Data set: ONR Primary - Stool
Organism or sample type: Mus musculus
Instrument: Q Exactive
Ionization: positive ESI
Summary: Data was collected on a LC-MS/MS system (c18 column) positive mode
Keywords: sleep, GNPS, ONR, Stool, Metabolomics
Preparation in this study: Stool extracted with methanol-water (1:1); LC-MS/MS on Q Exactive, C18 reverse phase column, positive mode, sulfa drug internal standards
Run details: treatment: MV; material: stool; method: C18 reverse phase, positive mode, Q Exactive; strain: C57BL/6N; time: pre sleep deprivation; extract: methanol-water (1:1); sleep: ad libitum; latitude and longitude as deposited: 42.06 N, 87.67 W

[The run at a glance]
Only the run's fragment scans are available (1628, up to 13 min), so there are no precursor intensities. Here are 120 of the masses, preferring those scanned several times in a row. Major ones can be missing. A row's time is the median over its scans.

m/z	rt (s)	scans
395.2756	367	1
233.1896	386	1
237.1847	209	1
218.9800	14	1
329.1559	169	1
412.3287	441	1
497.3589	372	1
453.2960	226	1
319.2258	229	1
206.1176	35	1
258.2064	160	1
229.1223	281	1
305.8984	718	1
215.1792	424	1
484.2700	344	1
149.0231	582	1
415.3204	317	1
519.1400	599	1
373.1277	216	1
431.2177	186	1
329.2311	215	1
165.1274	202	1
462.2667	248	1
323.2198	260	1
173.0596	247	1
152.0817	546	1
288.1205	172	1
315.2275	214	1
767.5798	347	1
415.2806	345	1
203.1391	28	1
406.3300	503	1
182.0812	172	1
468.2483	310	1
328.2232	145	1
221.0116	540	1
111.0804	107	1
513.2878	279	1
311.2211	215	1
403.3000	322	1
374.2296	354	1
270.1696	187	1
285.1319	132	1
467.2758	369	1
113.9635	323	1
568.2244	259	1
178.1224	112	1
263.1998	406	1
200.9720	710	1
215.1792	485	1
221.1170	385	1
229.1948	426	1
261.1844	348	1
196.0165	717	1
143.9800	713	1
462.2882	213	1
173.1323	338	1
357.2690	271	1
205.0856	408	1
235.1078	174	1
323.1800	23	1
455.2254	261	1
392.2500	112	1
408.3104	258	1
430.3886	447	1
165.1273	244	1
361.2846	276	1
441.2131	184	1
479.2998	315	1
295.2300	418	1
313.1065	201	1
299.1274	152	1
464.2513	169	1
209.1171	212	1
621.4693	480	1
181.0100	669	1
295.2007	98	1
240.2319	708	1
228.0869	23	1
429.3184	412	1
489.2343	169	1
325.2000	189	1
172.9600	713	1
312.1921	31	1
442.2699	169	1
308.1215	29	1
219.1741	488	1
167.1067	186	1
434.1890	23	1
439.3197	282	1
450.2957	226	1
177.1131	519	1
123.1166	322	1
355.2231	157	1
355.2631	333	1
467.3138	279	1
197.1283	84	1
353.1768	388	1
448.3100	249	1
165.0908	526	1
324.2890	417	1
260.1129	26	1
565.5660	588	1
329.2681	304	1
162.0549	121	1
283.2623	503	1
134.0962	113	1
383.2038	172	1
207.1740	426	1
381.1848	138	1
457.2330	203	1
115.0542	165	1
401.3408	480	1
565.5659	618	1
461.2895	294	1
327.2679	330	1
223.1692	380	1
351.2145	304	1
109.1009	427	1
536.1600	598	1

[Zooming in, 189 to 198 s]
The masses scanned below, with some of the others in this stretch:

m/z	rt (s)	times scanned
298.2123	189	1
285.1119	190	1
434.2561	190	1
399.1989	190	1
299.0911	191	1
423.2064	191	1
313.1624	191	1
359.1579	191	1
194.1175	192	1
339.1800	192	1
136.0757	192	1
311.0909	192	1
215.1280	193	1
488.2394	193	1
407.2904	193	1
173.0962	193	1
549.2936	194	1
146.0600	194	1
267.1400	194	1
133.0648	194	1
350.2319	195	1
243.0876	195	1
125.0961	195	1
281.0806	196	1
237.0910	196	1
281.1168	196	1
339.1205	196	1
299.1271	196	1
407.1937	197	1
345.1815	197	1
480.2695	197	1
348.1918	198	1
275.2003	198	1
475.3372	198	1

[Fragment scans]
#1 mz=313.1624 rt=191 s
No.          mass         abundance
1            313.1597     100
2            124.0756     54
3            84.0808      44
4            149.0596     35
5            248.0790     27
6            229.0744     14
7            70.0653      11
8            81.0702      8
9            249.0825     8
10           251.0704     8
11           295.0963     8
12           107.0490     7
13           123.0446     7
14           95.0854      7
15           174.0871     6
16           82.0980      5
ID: Low-mass fragments fit 174.0871 C6H12N3O3+, 124.0756 C7H10NO+, 107.0490 C7H7O+, 95.0854 C7H11+, 84.0808 C5H10N+, 81.0702 C6H9+, 70.0653 C4H8N+. Commonly read as 84.0808 (lysine or pipecolate immonium), 70.0653 (proline immonium), though other structures fit.

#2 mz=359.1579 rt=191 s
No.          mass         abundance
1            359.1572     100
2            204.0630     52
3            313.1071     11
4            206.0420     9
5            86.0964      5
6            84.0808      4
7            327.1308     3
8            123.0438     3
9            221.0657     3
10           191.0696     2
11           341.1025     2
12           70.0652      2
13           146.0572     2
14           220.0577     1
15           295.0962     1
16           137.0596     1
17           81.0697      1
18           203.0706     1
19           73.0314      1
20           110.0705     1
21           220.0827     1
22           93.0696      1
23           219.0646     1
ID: Tentative composition C17H24N2NaO5+.
Fragment ions: m/z 70.0652 C4H8N+ | m/z 84.0808 C5H10N+ | m/z 86.0964 C5H12N+ | m/z 123.0438 C7H7O2+ | m/z 146.0572 C7H9NNaO+ | m/z 191.0696 C11H11O3+ loss of C6H13N2NaO2 | m/z 204.0630 C9H11NNaO3+ loss of C8H13NO2 | m/z 206.0420 C8H9NNaO4+ loss of C9H15NO | m/z 327.1308 C16H20N2NaO4+ loss of CH4O | m/z 359.1572 C17H24N2NaO5+ (precursor)

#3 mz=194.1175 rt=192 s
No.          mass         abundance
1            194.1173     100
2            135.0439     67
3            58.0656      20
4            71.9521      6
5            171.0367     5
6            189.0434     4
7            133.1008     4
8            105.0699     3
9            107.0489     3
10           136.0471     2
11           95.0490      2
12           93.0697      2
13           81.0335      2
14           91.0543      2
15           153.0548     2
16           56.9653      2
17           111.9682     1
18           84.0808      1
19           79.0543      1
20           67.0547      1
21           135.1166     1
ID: [M]+ of C11H16NO2; a weak lead is (4-carboxyphenyl)methyl-trimethylazanium, C[N+](C)(C)Cc1ccc(C(=O)O)cc1 or something close to it.
Possible structures for C11H16NO2 [M]+ (probability): (4-carboxyphenyl)methyl-trimethylazanium, C[N+](C)(C)Cc1ccc(C(=O)O)cc1 (48%) | (3-carboxyphenyl)methyl-trimethylazanium, C[N+](C)(C)Cc1cccc(C(=O)O)c1 (6%) | not listed (46%)
Fragment ions: m/z 58.0656 C3H8N+ loss of C8H8O2 | m/z 105.0699 C8H9+ loss of C3H7NO2 | m/z 107.0489 C7H7O+ loss of C4H9NO | m/z 133.1008 C10H13+ loss of CH3NO2 | m/z 135.0439 C8H7O2+ loss of C3H9N | m/z 194.1173 C11H16NO2+ (precursor)

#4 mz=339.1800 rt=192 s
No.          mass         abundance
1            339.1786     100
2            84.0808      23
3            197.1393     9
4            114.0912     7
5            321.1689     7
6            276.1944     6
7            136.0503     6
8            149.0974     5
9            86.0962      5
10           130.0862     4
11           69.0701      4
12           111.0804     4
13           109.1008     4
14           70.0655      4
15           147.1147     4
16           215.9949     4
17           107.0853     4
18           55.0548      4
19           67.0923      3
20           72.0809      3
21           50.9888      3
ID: Neutral losses: H2O to 321.1689. Low-mass fragments fit 130.0862 C6H12NO2+, 114.0912 C6H12NO+, 111.0804 C7H11O+, 109.1008 C8H13+, 107.0853 C8H11+, 86.0962 C5H12N+, 84.0808 C5H10N+, 72.0809 C4H10N+, 70.0655 C4H8N+, 69.0701 C5H9+, 55.0548 C4H7+. Commonly read as 86.0962 (leucine or isoleucine immonium), 84.0808 (lysine or pipecolate immonium), 70.0655 (proline immonium), though other structures fit.

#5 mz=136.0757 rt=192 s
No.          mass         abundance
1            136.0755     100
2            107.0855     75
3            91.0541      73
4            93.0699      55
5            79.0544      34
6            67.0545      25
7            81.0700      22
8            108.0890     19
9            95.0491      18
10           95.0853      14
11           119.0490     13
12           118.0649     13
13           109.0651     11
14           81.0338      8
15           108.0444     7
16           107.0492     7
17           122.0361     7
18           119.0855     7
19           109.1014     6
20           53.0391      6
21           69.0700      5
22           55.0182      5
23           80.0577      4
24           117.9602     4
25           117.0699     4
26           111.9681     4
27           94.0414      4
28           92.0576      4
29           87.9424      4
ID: Composition C8H10NO+; not identified further.
Fragment ions: m/z 53.0391 C4H5+ loss of C4H5NO | m/z 55.0182 C3H3O+ loss of C5H7N | m/z 67.0545 C5H7+ loss of C3H3NO | m/z 69.0700 C5H9+ loss of C3HNO | m/z 79.0544 C6H7+ loss of C2H3NO | m/z 81.0338 C5H5O+ loss of C3H5N | m/z 81.0700 C6H9+ loss of C2HNO | m/z 91.0541 C7H7+ loss of CH3NO | m/z 93.0699 C7H9+ loss of HNCO | m/z 95.0491 C6H7O+ loss of C2H3N | m/z 107.0492 C7H7O+ loss of CH3N | m/z 108.0444 C6H6NO+ loss of C2H4 | m/z 109.0651 C7H9O+ loss of HCN | m/z 118.0649 C8H8N+ loss of H2O | m/z 119.0490 C8H7O+ loss of NH3 | m/z 136.0755 C8H10NO+ (precursor)

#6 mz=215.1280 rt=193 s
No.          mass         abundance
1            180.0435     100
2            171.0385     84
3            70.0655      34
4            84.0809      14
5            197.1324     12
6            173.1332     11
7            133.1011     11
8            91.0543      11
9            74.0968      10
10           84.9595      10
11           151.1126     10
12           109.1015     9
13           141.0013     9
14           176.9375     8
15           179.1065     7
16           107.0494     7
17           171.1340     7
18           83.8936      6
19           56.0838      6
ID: Low-mass fragments fit 109.1015 C8H13+, 84.0809 C5H10N+, 74.0968 C4H12N+, 70.0655 C4H8N+. Commonly read as 70.0655 (proline immonium), though other structures fit.

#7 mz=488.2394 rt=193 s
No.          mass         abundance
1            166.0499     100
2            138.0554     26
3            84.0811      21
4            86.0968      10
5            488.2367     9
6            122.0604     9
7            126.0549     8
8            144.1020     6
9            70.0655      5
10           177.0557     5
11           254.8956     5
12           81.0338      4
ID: Tentative formulas, best first: C23H39NO8P+, score 0.53. Under C23H39NO8P+: fragment formulas: 166.0499 C8H8NO3+, 144.1020 C7H14NO2+, 138.0554 C7H8NO2+, 126.0549 C6H8NO2+, 122.0604 C7H8NO+, 86.0968 C5H12N+, 84.0811 C5H10N+, 70.0655 C4H8N+.

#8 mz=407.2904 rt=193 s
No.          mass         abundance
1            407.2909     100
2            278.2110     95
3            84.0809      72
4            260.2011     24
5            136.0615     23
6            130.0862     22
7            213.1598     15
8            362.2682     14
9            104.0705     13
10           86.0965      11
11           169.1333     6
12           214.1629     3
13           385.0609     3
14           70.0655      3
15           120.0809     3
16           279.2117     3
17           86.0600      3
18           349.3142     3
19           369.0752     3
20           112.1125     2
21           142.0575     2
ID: Neutral losses: CH3NO to 362.2682. Tentative formulas, best first: C23H39N2O4+, score 0.57. The first would be C23H38N2O4 as [M+H]+. Under C23H39N2O4+: assigned ions: 362.2682 C22H36NO3+, 278.2110 C17H28NO2+, 260.2011 C17H26NO+, 213.1598 C11H21N2O2+, 169.1333 C9H17N2O+, 130.0862 C6H12NO2+, 104.0705 C4H10NO2+, 86.0965 C5H12N+, 84.0809 C5H10N+.

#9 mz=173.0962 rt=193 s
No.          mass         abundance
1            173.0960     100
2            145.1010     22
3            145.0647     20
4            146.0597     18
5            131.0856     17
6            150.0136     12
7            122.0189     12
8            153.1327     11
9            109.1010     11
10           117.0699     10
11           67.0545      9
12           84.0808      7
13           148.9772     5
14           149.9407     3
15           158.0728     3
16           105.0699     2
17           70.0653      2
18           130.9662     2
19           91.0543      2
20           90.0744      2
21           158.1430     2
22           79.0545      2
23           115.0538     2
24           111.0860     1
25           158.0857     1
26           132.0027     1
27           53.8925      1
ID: Neutral losses: CO to 145.1010, C2H4 to 145.0647, C2H2O to 131.0856. Low-mass fragments fit 145.1010 C11H13+, 131.0856 C10H11+, 117.0699 C9H9+, 115.0538 C9H7+, 109.1010 C8H13+, 105.0699 C8H9+, 91.0543 C7H7+, 79.0545 C6H7+, 67.0545 C5H7+.

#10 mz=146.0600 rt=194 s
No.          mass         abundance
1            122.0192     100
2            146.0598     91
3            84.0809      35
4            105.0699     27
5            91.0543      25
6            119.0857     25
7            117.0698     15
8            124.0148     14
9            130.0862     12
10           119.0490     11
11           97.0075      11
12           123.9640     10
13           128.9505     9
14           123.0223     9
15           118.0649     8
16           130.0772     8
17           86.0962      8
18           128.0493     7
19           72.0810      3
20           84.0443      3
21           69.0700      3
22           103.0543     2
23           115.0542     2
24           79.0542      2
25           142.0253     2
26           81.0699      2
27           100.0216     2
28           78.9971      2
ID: Composition C9H8NO+; not identified further. Much of the strong signal is not assigned to this ion.

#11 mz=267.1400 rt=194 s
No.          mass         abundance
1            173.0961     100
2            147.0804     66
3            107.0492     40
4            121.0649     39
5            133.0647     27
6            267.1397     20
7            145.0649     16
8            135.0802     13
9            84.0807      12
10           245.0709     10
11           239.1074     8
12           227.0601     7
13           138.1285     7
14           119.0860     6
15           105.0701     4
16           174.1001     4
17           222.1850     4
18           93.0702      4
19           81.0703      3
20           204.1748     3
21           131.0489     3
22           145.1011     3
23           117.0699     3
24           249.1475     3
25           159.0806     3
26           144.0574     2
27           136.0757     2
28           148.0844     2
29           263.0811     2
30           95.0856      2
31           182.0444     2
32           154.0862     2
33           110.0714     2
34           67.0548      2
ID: Low-mass fragments fit 135.0802 C9H11O+, 121.0649 C8H9O+, 119.0860 C9H11+, 107.0492 C7H7O+.

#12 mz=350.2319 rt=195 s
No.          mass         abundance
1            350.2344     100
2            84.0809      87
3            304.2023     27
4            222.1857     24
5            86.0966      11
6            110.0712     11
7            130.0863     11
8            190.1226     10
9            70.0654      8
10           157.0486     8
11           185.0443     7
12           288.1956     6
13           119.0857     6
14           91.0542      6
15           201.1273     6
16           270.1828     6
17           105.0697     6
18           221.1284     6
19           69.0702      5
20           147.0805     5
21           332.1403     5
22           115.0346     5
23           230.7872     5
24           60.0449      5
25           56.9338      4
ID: Tentative composition C20H32NO4+.
Fragment ions: m/z 60.0449 C2H6NO+ | m/z 69.0702 C5H9+ | m/z 70.0654 C4H8N+ | m/z 84.0809 C5H10N+ | m/z 86.0966 C5H12N+ | m/z 91.0542 C7H7+ | m/z 105.0697 C8H9+ | m/z 119.0857 C9H11+ | m/z 130.0863 C6H12NO2+ | m/z 147.0805 C10H11O+ | m/z 157.0486 C7H9O4+ loss of C13H23N | m/z 190.1226 C12H16NO+ loss of C8H16O3 | m/z 201.1273 C14H17O+ loss of C6H15NO3 | m/z 222.1857 C14H24NO+ loss of C6H8O3 | m/z 288.1956 C18H26NO2+ loss of C2H6O2 | m/z 304.2023 C19H28O3+• | m/z 350.2344 C20H32NO4+ (precursor)

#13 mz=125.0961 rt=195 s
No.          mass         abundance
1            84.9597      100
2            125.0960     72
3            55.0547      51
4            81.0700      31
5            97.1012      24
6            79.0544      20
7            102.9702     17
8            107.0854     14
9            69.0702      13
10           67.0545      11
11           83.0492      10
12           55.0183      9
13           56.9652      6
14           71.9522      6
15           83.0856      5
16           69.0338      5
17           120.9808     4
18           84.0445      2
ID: C8H13O+; most likely C8H12O as [M+H]+. No structure assigned.
Possible structures for C8H12O [M+H]+ (probability): 3,5-Dimethyl-2-cyclohexen-1-one, CC1=CC(=O)CC(C)C1 (4%) | 3,4-dimethylcyclohex-2-en-1-one, CC1=CC(=O)CCC1C (4%) | 2,5-dimethylcyclohex-2-en-1-one, CC1=CCC(C)CC1=O (4%) | not listed (88%)
Fragment ions: m/z 55.0183 C3H3O+ loss of C5H10 | m/z 55.0547 C4H7+ loss of C4H6O | m/z 67.0545 C5H7+ loss of C3H6O | m/z 69.0338 C4H5O+ loss of C4H8 | m/z 69.0702 C5H9+ loss of C3H4O | m/z 79.0544 C6H7+ loss of C2H6O | m/z 81.0700 C6H9+ loss of C2H4O | m/z 83.0492 C5H7O+ loss of C3H6 | m/z 83.0856 C6H11+ loss of C2H2O | m/z 97.1012 C7H13+ loss of CO | m/z 107.0854 C8H11+ loss of H2O | m/z 125.0960 C8H13O+ (precursor)

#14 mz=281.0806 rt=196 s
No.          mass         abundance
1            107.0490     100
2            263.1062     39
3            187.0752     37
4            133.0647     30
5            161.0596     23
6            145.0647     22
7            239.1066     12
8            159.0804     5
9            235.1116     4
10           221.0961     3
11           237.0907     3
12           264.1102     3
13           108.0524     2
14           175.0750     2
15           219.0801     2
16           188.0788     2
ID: Composition C17H13O4+; not identified further.
Fragment ions: m/z 107.0490 C7H7O+ loss of C10H6O3 | m/z 133.0647 C9H9O+ loss of C8H4O3 | m/z 145.0647 C10H9O+ loss of C7H4O3 | m/z 161.0596 C10H9O2+ loss of C7H4O2

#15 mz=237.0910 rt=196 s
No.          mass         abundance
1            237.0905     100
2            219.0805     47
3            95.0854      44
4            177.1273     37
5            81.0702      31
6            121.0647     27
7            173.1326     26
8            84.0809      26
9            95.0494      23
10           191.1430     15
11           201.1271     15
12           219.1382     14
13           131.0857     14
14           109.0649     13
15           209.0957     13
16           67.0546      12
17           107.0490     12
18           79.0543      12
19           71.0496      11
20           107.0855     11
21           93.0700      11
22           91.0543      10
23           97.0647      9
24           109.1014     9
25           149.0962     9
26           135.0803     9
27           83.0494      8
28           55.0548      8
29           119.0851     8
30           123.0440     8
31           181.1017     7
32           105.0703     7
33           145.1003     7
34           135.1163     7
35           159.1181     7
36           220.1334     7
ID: Neutral losses: H2O to 219.0805, CO to 209.0957. Low-mass fragments fit 131.0857 C10H11+, 105.0703 C8H9+, 97.0647 C6H9O+, 95.0854 C7H11+, 91.0543 C7H7+, 84.0809 C5H10N+, 83.0494 C5H7O+, 81.0702 C6H9+, 79.0543 C6H7+, 71.0496 C4H7O+, 67.0546 C5H7+, 55.0548 C4H7+. Commonly read as 91.0543 (benzyl or tropylium), 84.0809 (lysine or pipecolate immonium), though other structures fit.

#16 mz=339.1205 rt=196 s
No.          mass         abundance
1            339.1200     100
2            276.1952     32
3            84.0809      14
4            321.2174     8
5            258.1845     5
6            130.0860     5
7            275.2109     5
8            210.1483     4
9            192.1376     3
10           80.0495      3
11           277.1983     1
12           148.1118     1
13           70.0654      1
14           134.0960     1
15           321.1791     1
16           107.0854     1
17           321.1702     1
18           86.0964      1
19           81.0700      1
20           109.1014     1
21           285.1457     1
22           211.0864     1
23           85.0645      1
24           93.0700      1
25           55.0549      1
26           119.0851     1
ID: Low-mass fragments fit 130.0860 C6H12NO2+, 84.0809 C5H10N+, 80.0495 C5H6N+. Commonly read as 84.0809 (lysine or pipecolate immonium), though other structures fit.

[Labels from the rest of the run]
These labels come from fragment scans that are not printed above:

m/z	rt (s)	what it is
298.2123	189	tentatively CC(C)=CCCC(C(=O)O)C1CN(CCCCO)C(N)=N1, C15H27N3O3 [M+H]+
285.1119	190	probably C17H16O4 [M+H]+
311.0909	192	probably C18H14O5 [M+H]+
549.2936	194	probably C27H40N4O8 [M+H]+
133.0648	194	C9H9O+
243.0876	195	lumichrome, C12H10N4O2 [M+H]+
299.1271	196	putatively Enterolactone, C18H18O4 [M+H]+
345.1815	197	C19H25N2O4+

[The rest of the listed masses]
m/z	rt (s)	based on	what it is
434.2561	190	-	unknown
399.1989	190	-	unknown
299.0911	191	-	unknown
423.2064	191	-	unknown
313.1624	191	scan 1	unknown
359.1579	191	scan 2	tentatively C17H24N2NaO5+
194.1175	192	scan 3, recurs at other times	tentatively (4-carboxyphenyl)methyl-trimethylazanium or an isomer, C11H16NO2 [M]+, usually a lab contaminant (perhaps background, or a peak's tail)
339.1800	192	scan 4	unknown
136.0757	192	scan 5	C8H10NO+
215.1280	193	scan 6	unknown
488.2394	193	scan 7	unknown
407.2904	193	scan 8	unknown
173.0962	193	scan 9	unknown
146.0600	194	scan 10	probably C9H8NO+ (the spectrum may be mixed)
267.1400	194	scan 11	unknown
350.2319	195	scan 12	tentatively C20H32NO4+
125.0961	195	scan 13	probably C8H12O [M+H]+
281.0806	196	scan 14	C17H13O4+
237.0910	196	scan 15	unknown
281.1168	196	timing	probably [M+H-H2O]+ of the molecule that gives 299.1271 (putatively Enterolactone)
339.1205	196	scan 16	unknown
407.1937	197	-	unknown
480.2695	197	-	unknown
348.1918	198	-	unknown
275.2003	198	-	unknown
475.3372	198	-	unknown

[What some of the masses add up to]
- At 196 s, 2 masses probably come from one molecule, putatively Enterolactone (C18H18O4): 299.1271 [M+H]+ and 281.1168 [M+H-H2O]+.